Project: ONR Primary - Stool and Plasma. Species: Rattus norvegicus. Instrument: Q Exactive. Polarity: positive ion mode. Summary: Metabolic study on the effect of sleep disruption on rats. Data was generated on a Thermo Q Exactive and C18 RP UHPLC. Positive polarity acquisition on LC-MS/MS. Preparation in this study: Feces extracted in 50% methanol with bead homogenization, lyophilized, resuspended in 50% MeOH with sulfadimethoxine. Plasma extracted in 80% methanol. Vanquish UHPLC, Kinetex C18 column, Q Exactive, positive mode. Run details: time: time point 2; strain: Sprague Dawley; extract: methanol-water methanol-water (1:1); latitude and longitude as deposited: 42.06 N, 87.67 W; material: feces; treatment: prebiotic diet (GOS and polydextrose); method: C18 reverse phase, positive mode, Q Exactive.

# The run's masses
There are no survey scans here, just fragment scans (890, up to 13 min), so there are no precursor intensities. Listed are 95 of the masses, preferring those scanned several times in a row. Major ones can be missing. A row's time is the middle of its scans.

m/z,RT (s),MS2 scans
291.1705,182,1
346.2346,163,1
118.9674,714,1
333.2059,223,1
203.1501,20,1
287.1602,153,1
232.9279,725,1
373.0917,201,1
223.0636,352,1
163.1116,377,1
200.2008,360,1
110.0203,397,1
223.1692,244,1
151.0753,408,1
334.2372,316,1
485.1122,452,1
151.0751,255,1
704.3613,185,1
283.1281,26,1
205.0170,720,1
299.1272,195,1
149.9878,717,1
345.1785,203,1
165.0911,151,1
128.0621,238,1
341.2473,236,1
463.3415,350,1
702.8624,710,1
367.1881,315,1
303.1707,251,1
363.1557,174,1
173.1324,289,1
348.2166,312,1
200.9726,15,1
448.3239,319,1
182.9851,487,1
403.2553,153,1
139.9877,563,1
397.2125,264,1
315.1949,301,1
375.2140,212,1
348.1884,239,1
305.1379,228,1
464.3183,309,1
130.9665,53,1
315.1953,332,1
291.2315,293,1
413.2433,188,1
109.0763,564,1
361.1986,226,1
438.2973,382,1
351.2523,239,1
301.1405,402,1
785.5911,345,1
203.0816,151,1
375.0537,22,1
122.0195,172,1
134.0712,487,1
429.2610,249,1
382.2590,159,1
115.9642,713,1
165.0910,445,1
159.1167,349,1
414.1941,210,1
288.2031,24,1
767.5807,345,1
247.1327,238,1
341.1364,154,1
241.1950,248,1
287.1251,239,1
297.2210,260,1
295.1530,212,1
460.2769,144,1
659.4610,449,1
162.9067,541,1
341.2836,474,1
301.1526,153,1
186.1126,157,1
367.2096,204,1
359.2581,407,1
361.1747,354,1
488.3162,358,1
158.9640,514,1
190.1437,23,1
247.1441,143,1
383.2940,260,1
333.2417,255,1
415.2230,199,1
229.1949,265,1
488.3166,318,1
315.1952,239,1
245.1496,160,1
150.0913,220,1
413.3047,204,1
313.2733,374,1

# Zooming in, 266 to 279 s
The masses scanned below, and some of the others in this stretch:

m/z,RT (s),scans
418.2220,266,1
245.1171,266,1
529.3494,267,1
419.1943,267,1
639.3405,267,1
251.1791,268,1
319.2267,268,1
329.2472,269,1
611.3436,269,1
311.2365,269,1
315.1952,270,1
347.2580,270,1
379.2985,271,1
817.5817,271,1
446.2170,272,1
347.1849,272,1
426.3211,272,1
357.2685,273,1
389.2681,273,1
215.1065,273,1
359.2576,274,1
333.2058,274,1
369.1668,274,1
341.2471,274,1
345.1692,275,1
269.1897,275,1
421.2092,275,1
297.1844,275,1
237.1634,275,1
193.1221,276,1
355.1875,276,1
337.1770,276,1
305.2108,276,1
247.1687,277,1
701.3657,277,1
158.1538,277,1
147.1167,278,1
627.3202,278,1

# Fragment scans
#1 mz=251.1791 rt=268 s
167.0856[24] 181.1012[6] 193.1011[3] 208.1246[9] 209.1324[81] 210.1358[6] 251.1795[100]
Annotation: The ion is C19H23+. (p = 1.00).
Peaks:
- 167.0856: C13H11+
- 181.1012: C14H13+
- 193.1011: C15H13+
- 208.1246: C16H16+•
- 209.1324: C16H17+
- 251.1795: C19H23+ precursor

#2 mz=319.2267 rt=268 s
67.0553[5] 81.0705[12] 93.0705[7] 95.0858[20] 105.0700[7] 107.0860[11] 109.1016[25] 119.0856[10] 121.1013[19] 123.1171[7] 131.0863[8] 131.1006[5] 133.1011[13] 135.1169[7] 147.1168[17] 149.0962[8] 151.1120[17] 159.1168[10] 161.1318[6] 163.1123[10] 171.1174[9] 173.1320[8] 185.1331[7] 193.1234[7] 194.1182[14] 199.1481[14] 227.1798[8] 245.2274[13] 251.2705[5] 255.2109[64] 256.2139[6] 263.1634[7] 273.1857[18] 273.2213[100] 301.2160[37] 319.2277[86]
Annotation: The ion is C20H31O3+. (p = 1.00). Class: Prenol lipids.
Peaks:
- 67.0553: C5H7+
- 81.0705: C6H9+
- 93.0705: C7H9+
- 95.0858: C7H11+
- 105.0700: C8H9+
- 107.0860: C8H11+
- 109.1016: C8H13+
- 119.0856: C9H11+
- 121.1013: C9H13+
- 123.1171: C9H15+
- 131.0863: C10H11+
- 133.1011: C10H13+
- 135.1169: C10H15+
- 147.1168: C11H15+
- 149.0962: C10H13O+
- 151.1120: C10H15O+
- 159.1168: C12H15+
- 161.1318: C12H17+
- 163.1123: C11H15O+
- 171.1174: C13H15+
- 173.1320: C13H17+
- 185.1331: C14H17+
- 193.1234: C12H17O2+
- 199.1481: C15H19+
- 227.1798: C17H23+
- 245.2274: C18H29+
- 255.2109: C19H27+
- 273.1857: C18H25O2+
- 273.2213: C19H29O+
- 301.2160: C20H29O2+
- 319.2277: C20H31O3+ precursor

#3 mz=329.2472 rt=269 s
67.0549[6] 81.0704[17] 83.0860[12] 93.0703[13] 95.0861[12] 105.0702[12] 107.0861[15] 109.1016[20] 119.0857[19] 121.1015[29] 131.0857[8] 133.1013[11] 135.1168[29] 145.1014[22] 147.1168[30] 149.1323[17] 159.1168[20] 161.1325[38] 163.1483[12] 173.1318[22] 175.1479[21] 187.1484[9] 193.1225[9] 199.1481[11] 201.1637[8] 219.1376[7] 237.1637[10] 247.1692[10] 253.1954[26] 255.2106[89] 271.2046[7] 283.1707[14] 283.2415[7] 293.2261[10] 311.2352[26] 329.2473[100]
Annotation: The ion is C22H33O2+. (p = 1.00). Class: Steroids and steroid derivatives.
Peaks:
- 67.0549: C5H7+
- 81.0704: C6H9+
- 83.0860: C6H11+
- 93.0703: C7H9+
- 95.0861: C7H11+
- 105.0702: C8H9+
- 107.0861: C8H11+
- 109.1016: C8H13+
- 119.0857: C9H11+
- 121.1015: C9H13+
- 131.0857: C10H11+
- 133.1013: C10H13+
- 135.1168: C10H15+
- 145.1014: C11H13+
- 147.1168: C11H15+
- 149.1323: C11H17+
- 159.1168: C12H15+
- 161.1325: C12H17+
- 163.1483: C12H19+
- 173.1318: C13H17+
- 175.1479: C13H19+
- 187.1484: C14H19+
- 193.1225: C12H17O2+
- 199.1481: C15H19+
- 201.1637: C15H21+
- 219.1376: C14H19O2+
- 247.1692: C16H23O2+
- 253.1954: C19H25+
- 255.2106: C19H27+
- 283.2415: C21H31+
- 293.2261: C22H29+
- 329.2473: C22H33O2+ precursor

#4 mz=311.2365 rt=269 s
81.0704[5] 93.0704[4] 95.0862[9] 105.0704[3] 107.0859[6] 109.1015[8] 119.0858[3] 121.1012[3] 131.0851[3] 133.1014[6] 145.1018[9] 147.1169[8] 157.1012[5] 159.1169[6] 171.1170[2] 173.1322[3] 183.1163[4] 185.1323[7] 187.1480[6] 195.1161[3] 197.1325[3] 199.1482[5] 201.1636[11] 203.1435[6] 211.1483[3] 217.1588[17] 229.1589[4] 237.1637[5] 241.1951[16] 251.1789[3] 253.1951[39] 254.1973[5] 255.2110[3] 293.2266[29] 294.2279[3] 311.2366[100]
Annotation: The ion is C22H31O+. (p = 0.99).
Peaks:
- 81.0704: C6H9+
- 93.0704: C7H9+
- 95.0862: C7H11+
- 105.0704: C8H9+
- 107.0859: C8H11+
- 109.1015: C8H13+
- 119.0858: C9H11+
- 121.1012: C9H13+
- 131.0851: C10H11+
- 133.1014: C10H13+
- 145.1018: C11H13+
- 147.1169: C11H15+
- 157.1012: C12H13+
- 159.1169: C12H15+
- 171.1170: C13H15+
- 173.1322: C13H17+
- 183.1163: C14H15+
- 185.1323: C14H17+
- 187.1480: C14H19+
- 197.1325: C15H17+
- 199.1482: C15H19+
- 201.1636: C15H21+
- 203.1435: C14H19O+
- 211.1483: C16H19+
- 217.1588: C15H21O+
- 229.1589: C16H21O+
- 237.1637: C18H21+
- 241.1951: C18H25+
- 251.1789: C19H23+
- 253.1951: C19H25+
- 255.2110: C19H27+
- 293.2266: C22H29+
- 311.2366: C22H31O+ precursor

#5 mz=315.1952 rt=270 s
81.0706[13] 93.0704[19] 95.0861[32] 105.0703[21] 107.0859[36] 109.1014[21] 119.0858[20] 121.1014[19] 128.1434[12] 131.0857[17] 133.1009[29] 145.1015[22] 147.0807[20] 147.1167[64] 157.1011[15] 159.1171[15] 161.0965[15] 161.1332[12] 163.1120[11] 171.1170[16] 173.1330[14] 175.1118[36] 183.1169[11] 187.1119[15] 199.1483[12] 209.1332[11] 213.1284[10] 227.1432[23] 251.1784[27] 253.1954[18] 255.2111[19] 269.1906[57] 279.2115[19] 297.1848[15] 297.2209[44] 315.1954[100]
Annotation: The ion is C20H27O3+. (p = 1.00).
Peaks:
- 81.0706: C6H9+
- 93.0704: C7H9+
- 95.0861: C7H11+
- 105.0703: C8H9+
- 107.0859: C8H11+
- 109.1014: C8H13+
- 119.0858: C9H11+
- 121.1014: C9H13+
- 131.0857: C10H11+
- 133.1009: C10H13+
- 145.1015: C11H13+
- 147.0807: C10H11O+
- 147.1167: C11H15+
- 157.1011: C12H13+
- 159.1171: C12H15+
- 161.0965: C11H13O+
- 161.1332: C12H17+
- 163.1120: C11H15O+
- 171.1170: C13H15+
- 173.1330: C13H17+
- 175.1118: C12H15O+
- 183.1169: C14H15+
- 187.1119: C13H15O+
- 199.1483: C15H19+
- 209.1332: C16H17+
- 213.1284: C15H17O+
- 227.1432: C16H19O+
- 253.1954: C19H25+
- 269.1906: C19H25O+
- 297.1848: C20H25O2+
- 315.1954: C20H27O3+ precursor

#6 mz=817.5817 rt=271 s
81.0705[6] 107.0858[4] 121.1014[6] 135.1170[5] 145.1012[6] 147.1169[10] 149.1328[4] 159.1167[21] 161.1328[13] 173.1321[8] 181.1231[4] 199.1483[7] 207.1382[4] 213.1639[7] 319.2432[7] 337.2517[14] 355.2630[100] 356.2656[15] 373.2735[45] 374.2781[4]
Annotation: The ion is C48H81O10+. (p = 1.00). Class: Steroids and steroid derivatives.
Peaks:
- 81.0705: C6H9+
- 107.0858: C8H11+
- 121.1014: C9H13+
- 135.1170: C10H15+
- 145.1012: C11H13+
- 147.1169: C11H15+
- 149.1328: C11H17+
- 159.1167: C12H15+
- 161.1328: C12H17+
- 173.1321: C13H17+
- 181.1231: C11H17O2+
- 199.1483: C15H19+
- 207.1382: C13H19O2+
- 213.1639: C16H21+
- 319.2432: C24H31+
- 355.2630: C24H35O2+
- 373.2735: C24H37O3+

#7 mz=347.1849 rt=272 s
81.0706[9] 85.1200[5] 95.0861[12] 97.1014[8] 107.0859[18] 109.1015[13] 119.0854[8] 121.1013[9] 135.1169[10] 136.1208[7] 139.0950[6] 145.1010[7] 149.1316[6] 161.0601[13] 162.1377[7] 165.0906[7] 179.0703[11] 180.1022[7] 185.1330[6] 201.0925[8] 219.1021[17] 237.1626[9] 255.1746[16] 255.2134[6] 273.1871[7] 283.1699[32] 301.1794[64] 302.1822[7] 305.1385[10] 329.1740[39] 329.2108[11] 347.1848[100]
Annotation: Ion C20H27O5+, likely [M+H]+ of C20H26O5; structure open. (p = 0.95).
Peaks:
- 81.0706: C6H9+
- 95.0861: C7H11+
- 97.1014: C7H13+
- 107.0859: C8H11+
- 109.1015: C8H13+
- 119.0854: C9H11+
- 121.1013: C9H13+
- 135.1169: C10H15+
- 145.1010: C11H13+
- 161.0601: C10H9O2+
- 165.0906: C10H13O2+
- 179.0703: C10H11O3+
- 185.1330: C14H17+
- 219.1021: C13H15O3+
- 255.1746: C18H23O+
- 283.1699: C19H23O2+
- 301.1794: C19H25O3+
- 305.1385: C17H21O5+
- 347.1848: C20H27O5+ precursor

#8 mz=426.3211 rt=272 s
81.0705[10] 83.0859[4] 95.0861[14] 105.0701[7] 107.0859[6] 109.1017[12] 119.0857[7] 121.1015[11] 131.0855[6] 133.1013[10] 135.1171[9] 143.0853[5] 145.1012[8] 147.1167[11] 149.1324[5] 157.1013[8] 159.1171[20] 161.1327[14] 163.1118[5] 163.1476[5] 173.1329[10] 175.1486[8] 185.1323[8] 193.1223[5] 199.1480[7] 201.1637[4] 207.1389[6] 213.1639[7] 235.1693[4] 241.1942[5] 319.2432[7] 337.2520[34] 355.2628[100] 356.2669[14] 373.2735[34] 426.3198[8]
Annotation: Level 3: C24H40O5 | [M+NH4]+ | cholic acid or isomer | CC(CCC(=O)O)C1CCC2C3C(O)CC4CC(O)CCC4(C)C3CC(O)C12C. (Lipids and lipid-like molecules > Steroids and steroid derivatives).
Peaks:
- 81.0705: C6H9+
- 95.0861: C7H11+
- 105.0701: C8H9+
- 107.0859: C8H11+
- 109.1017: C8H13+
- 119.0857: C9H11+
- 121.1015: C9H13+
- 131.0855: C10H11+
- 133.1013: C10H13+
- 135.1171: C10H15+
- 145.1012: C11H13+
- 147.1167: C11H15+
- 149.1324: C11H17+
- 159.1171: C12H15+
- 161.1327: C12H17+
- 173.1329: C13H17+
- 175.1486: C13H19+
- 185.1323: C14H17+
- 199.1480: C15H19+
- 201.1637: C15H21+
- 207.1389: C13H19O2+
- 213.1639: C16H21+
- 337.2520: C24H33O+
- 355.2628: C24H35O2+
- 373.2735: C24H37O3+
- 426.3198: C24H44NO5+ precursor

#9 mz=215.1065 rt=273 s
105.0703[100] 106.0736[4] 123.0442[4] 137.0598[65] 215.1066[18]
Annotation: The ion is C14H15O2+. (p = 1.00). Class: Stilbenes.
Peaks:
- 105.0703: C8H9+
- 123.0442: C7H7O2+
- 137.0598: C8H9O2+
- 215.1066: C14H15O2+ precursor

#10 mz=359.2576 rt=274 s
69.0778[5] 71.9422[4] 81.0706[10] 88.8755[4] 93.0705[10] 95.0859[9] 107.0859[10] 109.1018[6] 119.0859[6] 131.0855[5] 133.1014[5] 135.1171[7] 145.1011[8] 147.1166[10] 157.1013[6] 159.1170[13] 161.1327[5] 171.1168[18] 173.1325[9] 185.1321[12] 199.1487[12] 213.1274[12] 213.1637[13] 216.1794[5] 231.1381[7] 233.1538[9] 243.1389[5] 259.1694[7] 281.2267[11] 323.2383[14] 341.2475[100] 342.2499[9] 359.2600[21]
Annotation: The ion is C23H35O3+. (p = 1.00). Class: Steroids and steroid derivatives.
Peaks:
- 81.0706: C6H9+
- 93.0705: C7H9+
- 95.0859: C7H11+
- 107.0859: C8H11+
- 109.1018: C8H13+
- 119.0859: C9H11+
- 131.0855: C10H11+
- 133.1014: C10H13+
- 135.1171: C10H15+
- 145.1011: C11H13+
- 147.1166: C11H15+
- 157.1013: C12H13+
- 159.1170: C12H15+
- 161.1327: C12H17+
- 171.1168: C13H15+
- 173.1325: C13H17+
- 185.1321: C14H17+
- 199.1487: C15H19+
- 213.1274: C15H17O+
- 213.1637: C16H21+
- 231.1381: C15H19O2+
- 233.1538: C15H21O2+
- 243.1389: C16H19O2+
- 259.1694: C17H23O2+
- 281.2267: C21H29+
- 323.2383: C23H31O+
- 341.2475: C23H33O2+
- 359.2600: C23H35O3+ precursor

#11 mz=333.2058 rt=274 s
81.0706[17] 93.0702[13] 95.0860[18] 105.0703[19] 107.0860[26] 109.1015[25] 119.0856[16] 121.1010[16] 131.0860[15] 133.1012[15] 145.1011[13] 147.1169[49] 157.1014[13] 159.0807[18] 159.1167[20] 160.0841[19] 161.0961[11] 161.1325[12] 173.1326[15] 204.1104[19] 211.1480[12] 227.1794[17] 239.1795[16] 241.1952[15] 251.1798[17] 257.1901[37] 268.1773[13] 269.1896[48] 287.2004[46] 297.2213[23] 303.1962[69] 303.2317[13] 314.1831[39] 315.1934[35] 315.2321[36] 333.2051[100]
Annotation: The ion is C20H29O4+. (p = 1.00).
Peaks:
- 81.0706: C6H9+
- 93.0702: C7H9+
- 95.0860: C7H11+
- 105.0703: C8H9+
- 107.0860: C8H11+
- 109.1015: C8H13+
- 119.0856: C9H11+
- 121.1010: C9H13+
- 131.0860: C10H11+
- 133.1012: C10H13+
- 145.1011: C11H13+
- 147.1169: C11H15+
- 157.1014: C12H13+
- 159.0807: C11H11O+
- 159.1167: C12H15+
- 161.0961: C11H13O+
- 161.1325: C12H17+
- 173.1326: C13H17+
- 211.1480: C16H19+
- 227.1794: C17H23+
- 239.1795: C18H23+
- 241.1952: C18H25+
- 251.1798: C19H23+
- 257.1901: C18H25O+
- 269.1896: C19H25O+
- 287.2004: C19H27O2+
- 303.1962: C19H27O3+
- 333.2051: C20H29O4+ precursor

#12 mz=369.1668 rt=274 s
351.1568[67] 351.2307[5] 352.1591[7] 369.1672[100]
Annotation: Comes out with scan 7, and together they fit one molecule, C20H26O5, as [M+H]+ there and [M+Na]+ here. So this ion is probably C20H26NaO5+.
Peaks:
- 351.1568: C20H24NaO4+
- 369.1672: C20H26NaO5+ precursor

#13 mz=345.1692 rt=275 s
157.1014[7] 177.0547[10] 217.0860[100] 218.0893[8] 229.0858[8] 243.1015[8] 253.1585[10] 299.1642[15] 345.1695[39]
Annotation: The ion is C20H25O5+. (p = 1.00). Class: Prenol lipids.
Peaks:
- 157.1014: C12H13+
- 177.0547: C10H9O3+
- 217.0860: C13H13O3+
- 229.0858: C14H13O3+
- 243.1015: C15H15O3+
- 253.1585: C18H21O+
- 299.1642: C19H23O3+
- 345.1695: C20H25O5+ precursor

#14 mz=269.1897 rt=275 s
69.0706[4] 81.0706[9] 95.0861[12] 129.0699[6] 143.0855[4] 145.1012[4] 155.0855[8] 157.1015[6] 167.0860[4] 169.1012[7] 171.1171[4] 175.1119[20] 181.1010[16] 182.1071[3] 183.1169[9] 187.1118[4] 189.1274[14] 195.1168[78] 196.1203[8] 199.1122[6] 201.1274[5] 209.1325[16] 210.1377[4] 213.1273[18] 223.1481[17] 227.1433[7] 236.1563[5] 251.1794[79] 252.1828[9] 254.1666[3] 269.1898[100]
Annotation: The ion is C19H25O+. (p = 1.00).
Peaks:
- 69.0706: C5H9+
- 81.0706: C6H9+
- 95.0861: C7H11+
- 129.0699: C10H9+
- 143.0855: C11H11+
- 145.1012: C11H13+
- 155.0855: C12H11+
- 157.1015: C12H13+
- 167.0860: C13H11+
- 169.1012: C13H13+
- 171.1171: C13H15+
- 175.1119: C12H15O+
- 181.1010: C14H13+
- 183.1169: C14H15+
- 187.1118: C13H15O+
- 189.1274: C13H17O+
- 195.1168: C15H15+
- 199.1122: C14H15O+
- 201.1274: C14H17O+
- 209.1325: C16H17+
- 213.1273: C15H17O+
- 223.1481: C17H19+
- 227.1433: C16H19O+
- 251.1794: C19H23+
- 269.1898: C19H25O+ precursor

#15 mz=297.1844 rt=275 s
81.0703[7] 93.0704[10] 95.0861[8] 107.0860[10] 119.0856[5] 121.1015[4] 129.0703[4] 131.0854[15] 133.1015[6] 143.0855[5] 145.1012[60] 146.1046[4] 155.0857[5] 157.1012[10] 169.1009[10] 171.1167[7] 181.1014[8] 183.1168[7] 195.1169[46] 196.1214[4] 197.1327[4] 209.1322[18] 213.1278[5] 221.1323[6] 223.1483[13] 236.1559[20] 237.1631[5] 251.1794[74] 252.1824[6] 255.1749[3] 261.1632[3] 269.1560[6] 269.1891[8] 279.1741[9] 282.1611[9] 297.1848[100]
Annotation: The ion is C20H25O2+. (p = 1.00). Class: Prenol lipids.
Peaks:
- 81.0703: C6H9+
- 93.0704: C7H9+
- 95.0861: C7H11+
- 107.0860: C8H11+
- 119.0856: C9H11+
- 121.1015: C9H13+
- 129.0703: C10H9+
- 131.0854: C10H11+
- 133.1015: C10H13+
- 143.0855: C11H11+
- 145.1012: C11H13+
- 155.0857: C12H11+
- 157.1012: C12H13+
- 169.1009: C13H13+
- 171.1167: C13H15+
- 181.1014: C14H13+
- 183.1168: C14H15+
- 195.1169: C15H15+
- 197.1327: C15H17+
- 209.1322: C16H17+
- 213.1278: C15H17O+
- 221.1323: C17H17+
- 223.1483: C17H19+
- 236.1559: C18H20+•
- 251.1794: C19H23+
- 255.1749: C18H23O+
- 261.1632: C20H21+
- 279.1741: C20H23O+
- 282.1611: C19H22O2+•
- 297.1848: C20H25O2+ precursor

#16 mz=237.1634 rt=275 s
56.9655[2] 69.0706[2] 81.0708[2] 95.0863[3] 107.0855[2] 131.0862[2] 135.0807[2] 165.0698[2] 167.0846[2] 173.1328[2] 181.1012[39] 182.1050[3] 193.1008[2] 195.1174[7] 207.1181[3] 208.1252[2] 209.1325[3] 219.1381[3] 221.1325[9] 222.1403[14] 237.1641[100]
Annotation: The ion is C18H21+. (p = 0.93).
Peaks:
- 69.0706: C5H9+
- 81.0708: C6H9+
- 95.0863: C7H11+
- 107.0855: C8H11+
- 131.0862: C10H11+
- 165.0698: C13H9+
- 173.1328: C13H17+
- 181.1012: C14H13+
- 193.1008: C15H13+
- 195.1174: C15H15+
- 207.1181: C16H15+
- 209.1325: C16H17+
- 221.1325: C17H17+
- 222.1403: C17H18+•
- 237.1641: C18H21+ precursor

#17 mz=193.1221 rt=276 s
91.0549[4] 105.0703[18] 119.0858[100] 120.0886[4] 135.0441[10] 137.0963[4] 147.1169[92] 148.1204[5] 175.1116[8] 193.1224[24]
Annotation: Ion C12H17O2+, likely [M+H]+ of C12H16O2; structure open. (p = 0.90).
Peaks:
- 91.0549: C7H7+
- 105.0703: C8H9+
- 119.0858: C9H11+
- 135.0441: C8H7O2+
- 137.0963: C9H13O+
- 147.1169: C11H15+
- 175.1116: C12H15O+
- 193.1224: C12H17O2+ precursor

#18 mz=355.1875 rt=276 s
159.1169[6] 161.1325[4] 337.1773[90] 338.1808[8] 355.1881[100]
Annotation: Ion C20H28NaO4+, likely [M+Na]+ of C20H28O4; structure open. (p = 0.97). Class: Prenol lipids.
Peaks:
- 159.1169: C12H15+
- 161.1325: C12H17+
- 337.1773: C20H26NaO3+
- 355.1881: C20H28NaO4+ precursor

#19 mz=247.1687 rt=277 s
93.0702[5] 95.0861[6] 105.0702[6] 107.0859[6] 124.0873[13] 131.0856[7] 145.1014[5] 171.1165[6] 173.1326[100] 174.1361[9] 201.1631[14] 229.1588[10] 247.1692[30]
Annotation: The ion is C16H23O2+. (p = 1.00).
Peaks:
- 93.0702: C7H9+
- 95.0861: C7H11+
- 105.0702: C8H9+
- 107.0859: C8H11+
- 131.0856: C10H11+
- 145.1014: C11H13+
- 171.1165: C13H15+
- 173.1326: C13H17+
- 201.1631: C15H21+
- 229.1588: C16H21O+
- 247.1692: C16H23O2+ precursor

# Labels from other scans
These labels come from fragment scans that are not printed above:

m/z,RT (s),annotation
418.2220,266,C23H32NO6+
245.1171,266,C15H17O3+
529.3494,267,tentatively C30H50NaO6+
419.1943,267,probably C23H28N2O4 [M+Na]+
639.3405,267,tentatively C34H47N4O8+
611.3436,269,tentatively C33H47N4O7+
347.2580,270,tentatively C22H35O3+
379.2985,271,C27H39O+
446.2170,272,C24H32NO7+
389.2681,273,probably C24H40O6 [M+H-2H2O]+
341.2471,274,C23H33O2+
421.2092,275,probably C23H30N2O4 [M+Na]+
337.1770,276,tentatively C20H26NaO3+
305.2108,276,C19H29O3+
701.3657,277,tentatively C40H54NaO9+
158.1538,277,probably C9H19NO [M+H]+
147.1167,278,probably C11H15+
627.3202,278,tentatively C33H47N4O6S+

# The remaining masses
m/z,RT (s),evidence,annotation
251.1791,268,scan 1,C19H23+
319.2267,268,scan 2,C20H31O3+
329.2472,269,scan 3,C22H33O2+
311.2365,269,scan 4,C22H31O+
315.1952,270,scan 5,C20H27O3+
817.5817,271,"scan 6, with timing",probably [2M+H]+ of the molecule that gives 426.3211 (tentatively cholic acid or an isomer)
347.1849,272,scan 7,probably C20H26O5 [M+H]+
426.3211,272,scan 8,"tentatively cholic acid or an isomer, C24H40O5 [M+NH4]+"
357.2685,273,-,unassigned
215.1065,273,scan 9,C14H15O2+
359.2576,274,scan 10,C23H35O3+
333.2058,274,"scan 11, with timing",probably [M+H]+ of the molecule that gives 355.1875 (C20H28O4)
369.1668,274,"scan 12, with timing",probably [M+Na]+ of the molecule that gives 347.1849 (C20H26O5)
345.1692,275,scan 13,C20H25O5+
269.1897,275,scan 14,C19H25O+
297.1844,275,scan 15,C20H25O2+
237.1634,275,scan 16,C18H21+
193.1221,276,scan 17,probably C12H16O2 [M+H]+
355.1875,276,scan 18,probably C20H28O4 [M+Na]+
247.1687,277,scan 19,C16H23O2+

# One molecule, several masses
- At 272 s, 2 masses probably come from one molecule, C20H26O5: 347.1849 [M+H]+ and 369.1668 [M+Na]+.
- At 272 s, 2 masses probably come from one molecule, tentatively cholic acid or an isomer (C24H40O5): 426.3211 [M+NH4]+ and 817.5817 [2M+H]+.
- At 276 s, 2 masses probably come from one molecule, C20H28O4: 355.1875 [M+Na]+ and 333.2058 [M+H]+.